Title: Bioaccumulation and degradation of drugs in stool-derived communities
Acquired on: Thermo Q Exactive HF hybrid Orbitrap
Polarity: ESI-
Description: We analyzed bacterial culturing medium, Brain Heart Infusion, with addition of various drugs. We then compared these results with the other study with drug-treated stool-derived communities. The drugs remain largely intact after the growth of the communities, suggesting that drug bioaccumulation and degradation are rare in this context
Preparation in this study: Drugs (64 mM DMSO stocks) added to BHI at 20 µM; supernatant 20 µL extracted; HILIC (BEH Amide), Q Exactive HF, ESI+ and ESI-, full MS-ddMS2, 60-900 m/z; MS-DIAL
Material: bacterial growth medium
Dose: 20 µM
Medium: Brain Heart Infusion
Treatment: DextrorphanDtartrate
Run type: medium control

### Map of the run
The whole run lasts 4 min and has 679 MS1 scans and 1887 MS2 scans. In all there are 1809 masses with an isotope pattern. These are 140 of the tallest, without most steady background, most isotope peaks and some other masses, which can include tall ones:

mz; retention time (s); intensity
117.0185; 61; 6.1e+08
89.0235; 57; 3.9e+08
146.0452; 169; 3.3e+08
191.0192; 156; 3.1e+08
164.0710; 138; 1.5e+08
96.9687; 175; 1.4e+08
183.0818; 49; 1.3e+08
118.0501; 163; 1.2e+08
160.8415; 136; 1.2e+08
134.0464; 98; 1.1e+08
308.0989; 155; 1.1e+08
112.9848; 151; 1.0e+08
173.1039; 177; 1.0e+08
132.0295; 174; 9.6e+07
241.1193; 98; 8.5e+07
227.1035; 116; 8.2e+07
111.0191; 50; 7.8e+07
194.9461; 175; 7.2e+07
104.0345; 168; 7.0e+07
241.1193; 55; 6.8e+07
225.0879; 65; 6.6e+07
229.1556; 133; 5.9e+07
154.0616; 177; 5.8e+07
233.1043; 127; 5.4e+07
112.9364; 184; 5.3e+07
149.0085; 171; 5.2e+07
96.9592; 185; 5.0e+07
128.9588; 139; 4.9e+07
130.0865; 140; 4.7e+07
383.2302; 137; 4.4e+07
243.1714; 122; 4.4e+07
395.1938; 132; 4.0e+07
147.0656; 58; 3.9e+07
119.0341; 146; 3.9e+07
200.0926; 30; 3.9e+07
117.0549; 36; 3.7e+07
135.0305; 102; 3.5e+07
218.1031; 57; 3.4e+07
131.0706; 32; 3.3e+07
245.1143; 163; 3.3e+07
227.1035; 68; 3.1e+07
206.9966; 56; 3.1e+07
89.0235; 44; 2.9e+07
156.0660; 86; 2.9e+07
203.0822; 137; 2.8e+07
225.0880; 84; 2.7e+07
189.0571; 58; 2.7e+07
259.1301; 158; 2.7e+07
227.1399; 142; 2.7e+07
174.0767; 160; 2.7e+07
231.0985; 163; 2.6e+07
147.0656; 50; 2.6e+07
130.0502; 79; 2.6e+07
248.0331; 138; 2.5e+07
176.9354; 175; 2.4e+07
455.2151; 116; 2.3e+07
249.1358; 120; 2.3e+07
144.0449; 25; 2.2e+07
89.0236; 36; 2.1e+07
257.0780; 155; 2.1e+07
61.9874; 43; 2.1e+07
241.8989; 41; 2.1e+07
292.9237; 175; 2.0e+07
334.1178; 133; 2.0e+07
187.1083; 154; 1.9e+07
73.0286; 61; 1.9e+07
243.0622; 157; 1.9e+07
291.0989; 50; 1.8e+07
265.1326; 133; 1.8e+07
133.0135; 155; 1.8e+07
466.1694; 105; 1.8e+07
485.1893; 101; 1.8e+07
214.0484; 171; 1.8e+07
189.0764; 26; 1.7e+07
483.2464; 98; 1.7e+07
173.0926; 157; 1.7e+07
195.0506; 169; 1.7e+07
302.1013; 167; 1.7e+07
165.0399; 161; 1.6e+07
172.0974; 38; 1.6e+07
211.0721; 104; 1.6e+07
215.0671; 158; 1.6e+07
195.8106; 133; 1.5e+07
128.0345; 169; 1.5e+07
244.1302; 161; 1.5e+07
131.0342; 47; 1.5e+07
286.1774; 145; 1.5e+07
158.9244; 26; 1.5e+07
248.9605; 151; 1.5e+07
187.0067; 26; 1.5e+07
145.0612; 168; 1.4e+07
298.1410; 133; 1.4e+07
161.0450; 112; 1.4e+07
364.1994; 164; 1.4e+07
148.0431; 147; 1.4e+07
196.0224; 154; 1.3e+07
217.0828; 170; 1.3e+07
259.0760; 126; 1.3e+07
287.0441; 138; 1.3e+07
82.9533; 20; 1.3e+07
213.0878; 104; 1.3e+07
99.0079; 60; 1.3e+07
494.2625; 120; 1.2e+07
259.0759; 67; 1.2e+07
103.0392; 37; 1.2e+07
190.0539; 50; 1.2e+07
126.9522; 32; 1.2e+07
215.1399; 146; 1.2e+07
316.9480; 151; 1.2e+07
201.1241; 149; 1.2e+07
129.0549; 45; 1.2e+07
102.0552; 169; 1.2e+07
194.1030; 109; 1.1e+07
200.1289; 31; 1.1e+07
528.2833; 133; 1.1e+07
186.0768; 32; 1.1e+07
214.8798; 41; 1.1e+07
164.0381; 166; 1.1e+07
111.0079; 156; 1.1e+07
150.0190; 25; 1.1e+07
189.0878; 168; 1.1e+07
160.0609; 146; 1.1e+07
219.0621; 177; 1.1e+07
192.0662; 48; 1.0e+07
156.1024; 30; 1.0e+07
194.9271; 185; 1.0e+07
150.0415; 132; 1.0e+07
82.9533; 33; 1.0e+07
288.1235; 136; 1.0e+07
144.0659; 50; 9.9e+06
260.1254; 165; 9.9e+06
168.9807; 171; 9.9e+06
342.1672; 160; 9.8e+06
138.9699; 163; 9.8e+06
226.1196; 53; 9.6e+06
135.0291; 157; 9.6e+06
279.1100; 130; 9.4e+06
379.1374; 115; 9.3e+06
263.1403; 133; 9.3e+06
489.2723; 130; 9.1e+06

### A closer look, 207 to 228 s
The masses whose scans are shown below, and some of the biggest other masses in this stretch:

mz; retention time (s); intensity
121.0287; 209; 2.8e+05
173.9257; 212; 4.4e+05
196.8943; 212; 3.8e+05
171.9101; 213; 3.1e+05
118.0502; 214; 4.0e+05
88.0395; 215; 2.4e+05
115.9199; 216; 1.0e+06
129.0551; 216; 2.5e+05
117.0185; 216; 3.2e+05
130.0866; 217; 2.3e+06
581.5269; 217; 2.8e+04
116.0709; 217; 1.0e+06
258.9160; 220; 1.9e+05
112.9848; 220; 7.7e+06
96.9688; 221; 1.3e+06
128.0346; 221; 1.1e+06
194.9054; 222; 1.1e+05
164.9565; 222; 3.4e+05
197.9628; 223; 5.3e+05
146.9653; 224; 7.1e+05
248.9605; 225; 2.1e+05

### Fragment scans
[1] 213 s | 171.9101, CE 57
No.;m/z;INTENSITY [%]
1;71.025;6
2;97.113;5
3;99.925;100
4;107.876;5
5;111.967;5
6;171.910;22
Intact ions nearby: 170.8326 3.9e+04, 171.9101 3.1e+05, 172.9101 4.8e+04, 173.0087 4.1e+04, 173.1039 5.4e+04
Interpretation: Likely inorganic or metal-containing ion. (p = 0.65)

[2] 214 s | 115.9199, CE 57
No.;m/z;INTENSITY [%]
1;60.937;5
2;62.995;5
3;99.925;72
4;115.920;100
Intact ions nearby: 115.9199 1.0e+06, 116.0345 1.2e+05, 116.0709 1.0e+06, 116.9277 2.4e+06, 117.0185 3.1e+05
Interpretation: Likely inorganic or metal-containing ion. This scan alone may not settle the call. (p = 0.78) The spectrum may be mixed.

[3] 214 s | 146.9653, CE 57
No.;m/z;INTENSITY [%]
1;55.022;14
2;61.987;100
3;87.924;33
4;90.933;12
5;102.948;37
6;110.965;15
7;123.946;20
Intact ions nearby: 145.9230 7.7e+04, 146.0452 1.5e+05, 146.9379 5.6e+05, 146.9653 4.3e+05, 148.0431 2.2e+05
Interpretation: Likely inorganic or metal-containing ion. (p = 0.80) The spectrum may be mixed.

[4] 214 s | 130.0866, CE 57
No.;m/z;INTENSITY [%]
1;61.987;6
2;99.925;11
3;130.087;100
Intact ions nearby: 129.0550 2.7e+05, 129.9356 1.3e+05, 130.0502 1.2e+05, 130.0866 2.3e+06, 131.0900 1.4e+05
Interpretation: Ion formula C6H12NO2-; adduct and structure open. This scan alone may not settle the call.

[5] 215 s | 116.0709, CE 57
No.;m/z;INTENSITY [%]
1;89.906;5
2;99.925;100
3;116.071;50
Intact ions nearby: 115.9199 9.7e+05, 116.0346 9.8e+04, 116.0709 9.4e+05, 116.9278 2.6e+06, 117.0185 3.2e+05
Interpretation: Ion formula C5H10NO2-; adduct and structure open. This scan alone may not settle the call. The spectrum may be mixed.

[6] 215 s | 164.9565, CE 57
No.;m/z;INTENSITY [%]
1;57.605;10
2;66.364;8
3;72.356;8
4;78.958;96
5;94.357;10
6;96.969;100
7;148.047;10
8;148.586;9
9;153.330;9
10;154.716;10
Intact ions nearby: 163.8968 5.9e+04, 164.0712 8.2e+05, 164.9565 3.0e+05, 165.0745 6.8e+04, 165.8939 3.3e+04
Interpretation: Ion formula probably C2H3ClNaO5-. This ion alone may not settle the call. (p = 0.58).
Peak assignments: 96.969 CH2ClO3- (loss of CHNaO2); 78.958 CClO2- (loss of CH3NaO3)

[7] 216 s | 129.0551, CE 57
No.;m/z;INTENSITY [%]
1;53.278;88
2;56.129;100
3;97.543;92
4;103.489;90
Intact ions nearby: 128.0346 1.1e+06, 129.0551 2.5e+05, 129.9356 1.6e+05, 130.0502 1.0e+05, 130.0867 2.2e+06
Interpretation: Ion formula probably C6H9O3-. This scan alone may not settle the call. Some main peaks are unassigned, so the spectrum may be mixed.

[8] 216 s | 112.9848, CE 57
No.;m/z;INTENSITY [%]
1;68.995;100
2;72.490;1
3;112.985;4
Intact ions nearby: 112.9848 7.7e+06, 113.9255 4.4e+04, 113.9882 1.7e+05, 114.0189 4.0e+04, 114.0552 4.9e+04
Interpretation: [M-H]- of C2HF3O2, probably Trifluoroacetic acid, O=C(O)C(F)(F)F. (p = 0.77). Likely class: Carboxylic acids and derivatives. This scan alone may not settle the call.
Peak assignments: 112.985 C2F3O2- (precursor); 68.995 CF3- (loss of CO2)
Ranked candidates for C2HF3O2 [M-H]-: 77% Trifluoroacetic acid, O=C(O)C(F)(F)F; 23% other

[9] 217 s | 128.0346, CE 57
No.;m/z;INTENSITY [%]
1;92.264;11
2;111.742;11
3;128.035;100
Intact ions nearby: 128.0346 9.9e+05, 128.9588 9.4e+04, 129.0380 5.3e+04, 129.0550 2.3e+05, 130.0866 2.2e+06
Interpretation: Ion formula C5H6NO3-; adduct and structure open. This scan alone may not settle the call.

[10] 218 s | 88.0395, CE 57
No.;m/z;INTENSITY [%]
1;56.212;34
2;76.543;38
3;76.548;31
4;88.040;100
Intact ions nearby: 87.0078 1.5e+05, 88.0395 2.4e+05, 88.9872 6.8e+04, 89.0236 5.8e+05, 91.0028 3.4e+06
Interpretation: Ion formula probably C3H6NO2-. May be an in-source fragment. Some main peaks are unassigned, so the spectrum may be mixed.

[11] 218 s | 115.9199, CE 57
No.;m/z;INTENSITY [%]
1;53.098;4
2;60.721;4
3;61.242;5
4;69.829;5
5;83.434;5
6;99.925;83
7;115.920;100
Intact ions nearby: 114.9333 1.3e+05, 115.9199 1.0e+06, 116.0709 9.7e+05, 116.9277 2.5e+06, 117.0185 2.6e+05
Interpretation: Likely inorganic or metal-containing ion. This scan alone may not settle the call. (p = 0.78) The spectrum may be mixed.

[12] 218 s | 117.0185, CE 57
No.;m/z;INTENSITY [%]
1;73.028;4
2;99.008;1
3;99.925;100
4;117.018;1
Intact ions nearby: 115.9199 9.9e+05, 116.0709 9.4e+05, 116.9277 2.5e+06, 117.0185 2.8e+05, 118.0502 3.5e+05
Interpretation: C4H5O4-; most likely C4H6O4 as [M-H]-. No structure assigned. The spectrum may be mixed.

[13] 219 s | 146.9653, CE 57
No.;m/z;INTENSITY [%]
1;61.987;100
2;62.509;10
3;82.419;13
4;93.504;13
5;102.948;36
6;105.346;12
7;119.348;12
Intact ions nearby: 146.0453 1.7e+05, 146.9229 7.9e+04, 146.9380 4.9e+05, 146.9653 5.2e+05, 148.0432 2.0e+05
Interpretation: Likely inorganic or metal-containing ion. This scan alone may not settle the call. (p = 0.78) The spectrum may be mixed.

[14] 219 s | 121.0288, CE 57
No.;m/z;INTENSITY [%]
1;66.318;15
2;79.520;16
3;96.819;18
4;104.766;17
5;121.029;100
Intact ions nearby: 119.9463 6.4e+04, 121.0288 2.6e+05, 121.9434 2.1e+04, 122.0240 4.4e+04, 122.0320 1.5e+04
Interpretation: Ion formula probably C7H5O2-. May be an in-source fragment.

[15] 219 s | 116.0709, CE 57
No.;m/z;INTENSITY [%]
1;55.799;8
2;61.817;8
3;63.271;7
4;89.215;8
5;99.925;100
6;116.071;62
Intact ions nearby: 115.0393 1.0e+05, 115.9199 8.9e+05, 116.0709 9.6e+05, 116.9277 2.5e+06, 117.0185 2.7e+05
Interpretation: Ion formula C5H10NO2-; adduct and structure open. This scan alone may not settle the call. The spectrum may be mixed.

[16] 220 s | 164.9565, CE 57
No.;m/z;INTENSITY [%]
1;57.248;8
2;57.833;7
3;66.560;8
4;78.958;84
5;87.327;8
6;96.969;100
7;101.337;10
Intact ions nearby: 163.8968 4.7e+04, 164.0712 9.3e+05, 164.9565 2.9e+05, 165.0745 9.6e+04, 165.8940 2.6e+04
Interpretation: Ion formula probably C2H3ClNaO5-. This ion alone may not settle the call. (p = 0.59).
Peak assignments: 96.969 CH2ClO3- (loss of CHNaO2); 78.958 CClO2- (loss of CH3NaO3)

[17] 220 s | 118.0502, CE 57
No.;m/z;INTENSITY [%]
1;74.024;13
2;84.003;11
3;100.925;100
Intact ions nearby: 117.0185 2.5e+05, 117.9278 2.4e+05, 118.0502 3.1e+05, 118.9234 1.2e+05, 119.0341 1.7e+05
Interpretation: Ion formula probably C4H8NO3-. The spectrum may be mixed.

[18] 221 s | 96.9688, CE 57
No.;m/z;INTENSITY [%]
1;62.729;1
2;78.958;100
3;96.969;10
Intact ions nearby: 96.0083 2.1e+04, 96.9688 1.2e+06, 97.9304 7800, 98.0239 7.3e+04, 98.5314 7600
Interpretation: Ion formula probably CH2ClO3-. This scan alone may not settle the call. (p = 0.79).
Peak assignments: 96.969 CH2ClO3- (precursor); 78.958 CClO2- (loss of H2O)

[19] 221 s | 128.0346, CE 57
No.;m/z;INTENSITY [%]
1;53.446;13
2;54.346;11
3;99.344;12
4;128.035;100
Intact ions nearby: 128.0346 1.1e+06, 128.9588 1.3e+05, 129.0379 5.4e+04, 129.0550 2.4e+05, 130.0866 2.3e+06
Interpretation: Ion formula C5H6NO3-; adduct and structure open. This scan alone may not settle the call.

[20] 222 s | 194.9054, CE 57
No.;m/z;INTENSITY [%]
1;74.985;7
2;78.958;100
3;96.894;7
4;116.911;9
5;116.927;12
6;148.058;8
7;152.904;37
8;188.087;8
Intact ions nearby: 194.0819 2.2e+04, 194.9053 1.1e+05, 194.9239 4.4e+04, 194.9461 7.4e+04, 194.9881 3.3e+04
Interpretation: Likely inorganic or metal-containing ion. This scan alone may not settle the call. (p = 0.78) The spectrum may be mixed.

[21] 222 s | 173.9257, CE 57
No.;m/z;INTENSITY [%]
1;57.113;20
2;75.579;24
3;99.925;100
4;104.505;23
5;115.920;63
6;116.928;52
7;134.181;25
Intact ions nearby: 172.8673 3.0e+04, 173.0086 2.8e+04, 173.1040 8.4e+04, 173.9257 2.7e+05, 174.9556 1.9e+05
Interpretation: Likely metal adduct ion. (p = 0.86)

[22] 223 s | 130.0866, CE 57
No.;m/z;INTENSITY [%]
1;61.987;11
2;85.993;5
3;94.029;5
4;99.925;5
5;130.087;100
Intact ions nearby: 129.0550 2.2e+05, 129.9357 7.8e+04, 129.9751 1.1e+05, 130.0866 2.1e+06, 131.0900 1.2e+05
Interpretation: Ion formula probably C6H12NO2-.

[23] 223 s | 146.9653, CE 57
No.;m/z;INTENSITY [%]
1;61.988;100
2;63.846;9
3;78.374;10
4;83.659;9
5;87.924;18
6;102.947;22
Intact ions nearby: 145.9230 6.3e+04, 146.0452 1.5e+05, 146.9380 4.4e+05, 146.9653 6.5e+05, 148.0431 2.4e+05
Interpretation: Likely inorganic or metal-containing ion. This scan alone may not settle the call. (p = 0.78) The spectrum may be mixed.

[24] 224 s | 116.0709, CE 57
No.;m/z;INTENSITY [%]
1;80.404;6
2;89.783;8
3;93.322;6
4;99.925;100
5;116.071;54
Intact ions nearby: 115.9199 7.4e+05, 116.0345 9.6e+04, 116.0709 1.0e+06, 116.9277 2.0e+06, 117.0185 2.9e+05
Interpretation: Ion formula C5H10NO2-; adduct and structure open. This scan alone may not settle the call.

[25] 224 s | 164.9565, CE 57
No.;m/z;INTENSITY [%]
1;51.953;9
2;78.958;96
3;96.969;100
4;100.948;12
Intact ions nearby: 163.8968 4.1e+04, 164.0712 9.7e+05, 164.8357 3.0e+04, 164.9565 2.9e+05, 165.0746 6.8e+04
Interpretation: Ion formula probably C2H3ClNaO5-. This ion alone may not settle the call. (p = 0.56).
Peak assignments: 96.969 CH2ClO3- (loss of CHNaO2); 78.958 CClO2- (loss of CH3NaO3)

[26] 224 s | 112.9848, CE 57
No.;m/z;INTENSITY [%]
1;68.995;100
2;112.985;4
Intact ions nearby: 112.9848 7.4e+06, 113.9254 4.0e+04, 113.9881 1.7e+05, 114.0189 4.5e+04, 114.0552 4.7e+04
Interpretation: [M-H]- of C2HF3O2, probably Trifluoroacetic acid, O=C(O)C(F)(F)F. This scan alone may not settle the call. (p = 0.77).
Peak assignments: 112.985 C2F3O2- (precursor); 68.995 CF3- (loss of CO2)
Ranked candidates for C2HF3O2 [M-H]-: 77% Trifluoroacetic acid, O=C(O)C(F)(F)F; 23% other

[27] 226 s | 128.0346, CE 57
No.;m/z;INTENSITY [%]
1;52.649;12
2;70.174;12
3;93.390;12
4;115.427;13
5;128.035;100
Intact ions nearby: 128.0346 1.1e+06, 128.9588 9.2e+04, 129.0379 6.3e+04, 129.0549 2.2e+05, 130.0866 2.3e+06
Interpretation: Ion formula probably C5H6NO3-. This scan alone may not settle the call.

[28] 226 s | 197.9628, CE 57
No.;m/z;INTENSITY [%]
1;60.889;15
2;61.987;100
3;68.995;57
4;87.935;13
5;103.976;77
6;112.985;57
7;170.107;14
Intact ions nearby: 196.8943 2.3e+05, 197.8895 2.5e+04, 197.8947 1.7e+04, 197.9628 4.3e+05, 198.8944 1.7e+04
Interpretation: Likely salt cluster ion: C2NO5F3Na-. (p = 0.97)

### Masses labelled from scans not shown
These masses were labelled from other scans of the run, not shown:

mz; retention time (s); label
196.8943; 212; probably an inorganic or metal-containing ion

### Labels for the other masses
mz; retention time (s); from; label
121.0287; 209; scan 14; tentatively C7H5O2-
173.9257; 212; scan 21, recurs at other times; probably a metal adduct ion (perhaps background, or a peak's tail)
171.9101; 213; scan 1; probably an inorganic or metal-containing ion
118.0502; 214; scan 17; tentatively C4H8NO3- (the spectrum may be mixed)
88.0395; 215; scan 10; tentatively C3H6NO2- (the spectrum may be mixed)
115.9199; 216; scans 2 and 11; probably an inorganic or metal-containing ion
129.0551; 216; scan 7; tentatively C6H9O3- (the spectrum may be mixed)
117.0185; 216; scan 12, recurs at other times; probably C4H6O4 [M-H]- (the spectrum may be mixed) (perhaps background, or a peak's tail)
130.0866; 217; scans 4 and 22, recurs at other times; probably C6H12NO2- (perhaps background, or a peak's tail)
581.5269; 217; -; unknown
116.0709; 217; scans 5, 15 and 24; probably C5H10NO2- (the spectrum may be mixed)
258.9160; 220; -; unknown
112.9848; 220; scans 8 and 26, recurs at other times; likely Trifluoroacetic acid, C2HF3O2 [M-H]-, usually a lab contaminant (perhaps background, or a peak's tail)
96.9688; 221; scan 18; tentatively CH2ClO3-
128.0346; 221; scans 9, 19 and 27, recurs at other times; probably C5H6NO3- (perhaps background, or a peak's tail)
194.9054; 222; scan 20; probably an inorganic or metal-containing ion
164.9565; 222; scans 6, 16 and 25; tentatively C2H3ClNaO5-
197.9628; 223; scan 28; probably a salt cluster ion
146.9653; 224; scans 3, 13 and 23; probably an inorganic or metal-containing ion
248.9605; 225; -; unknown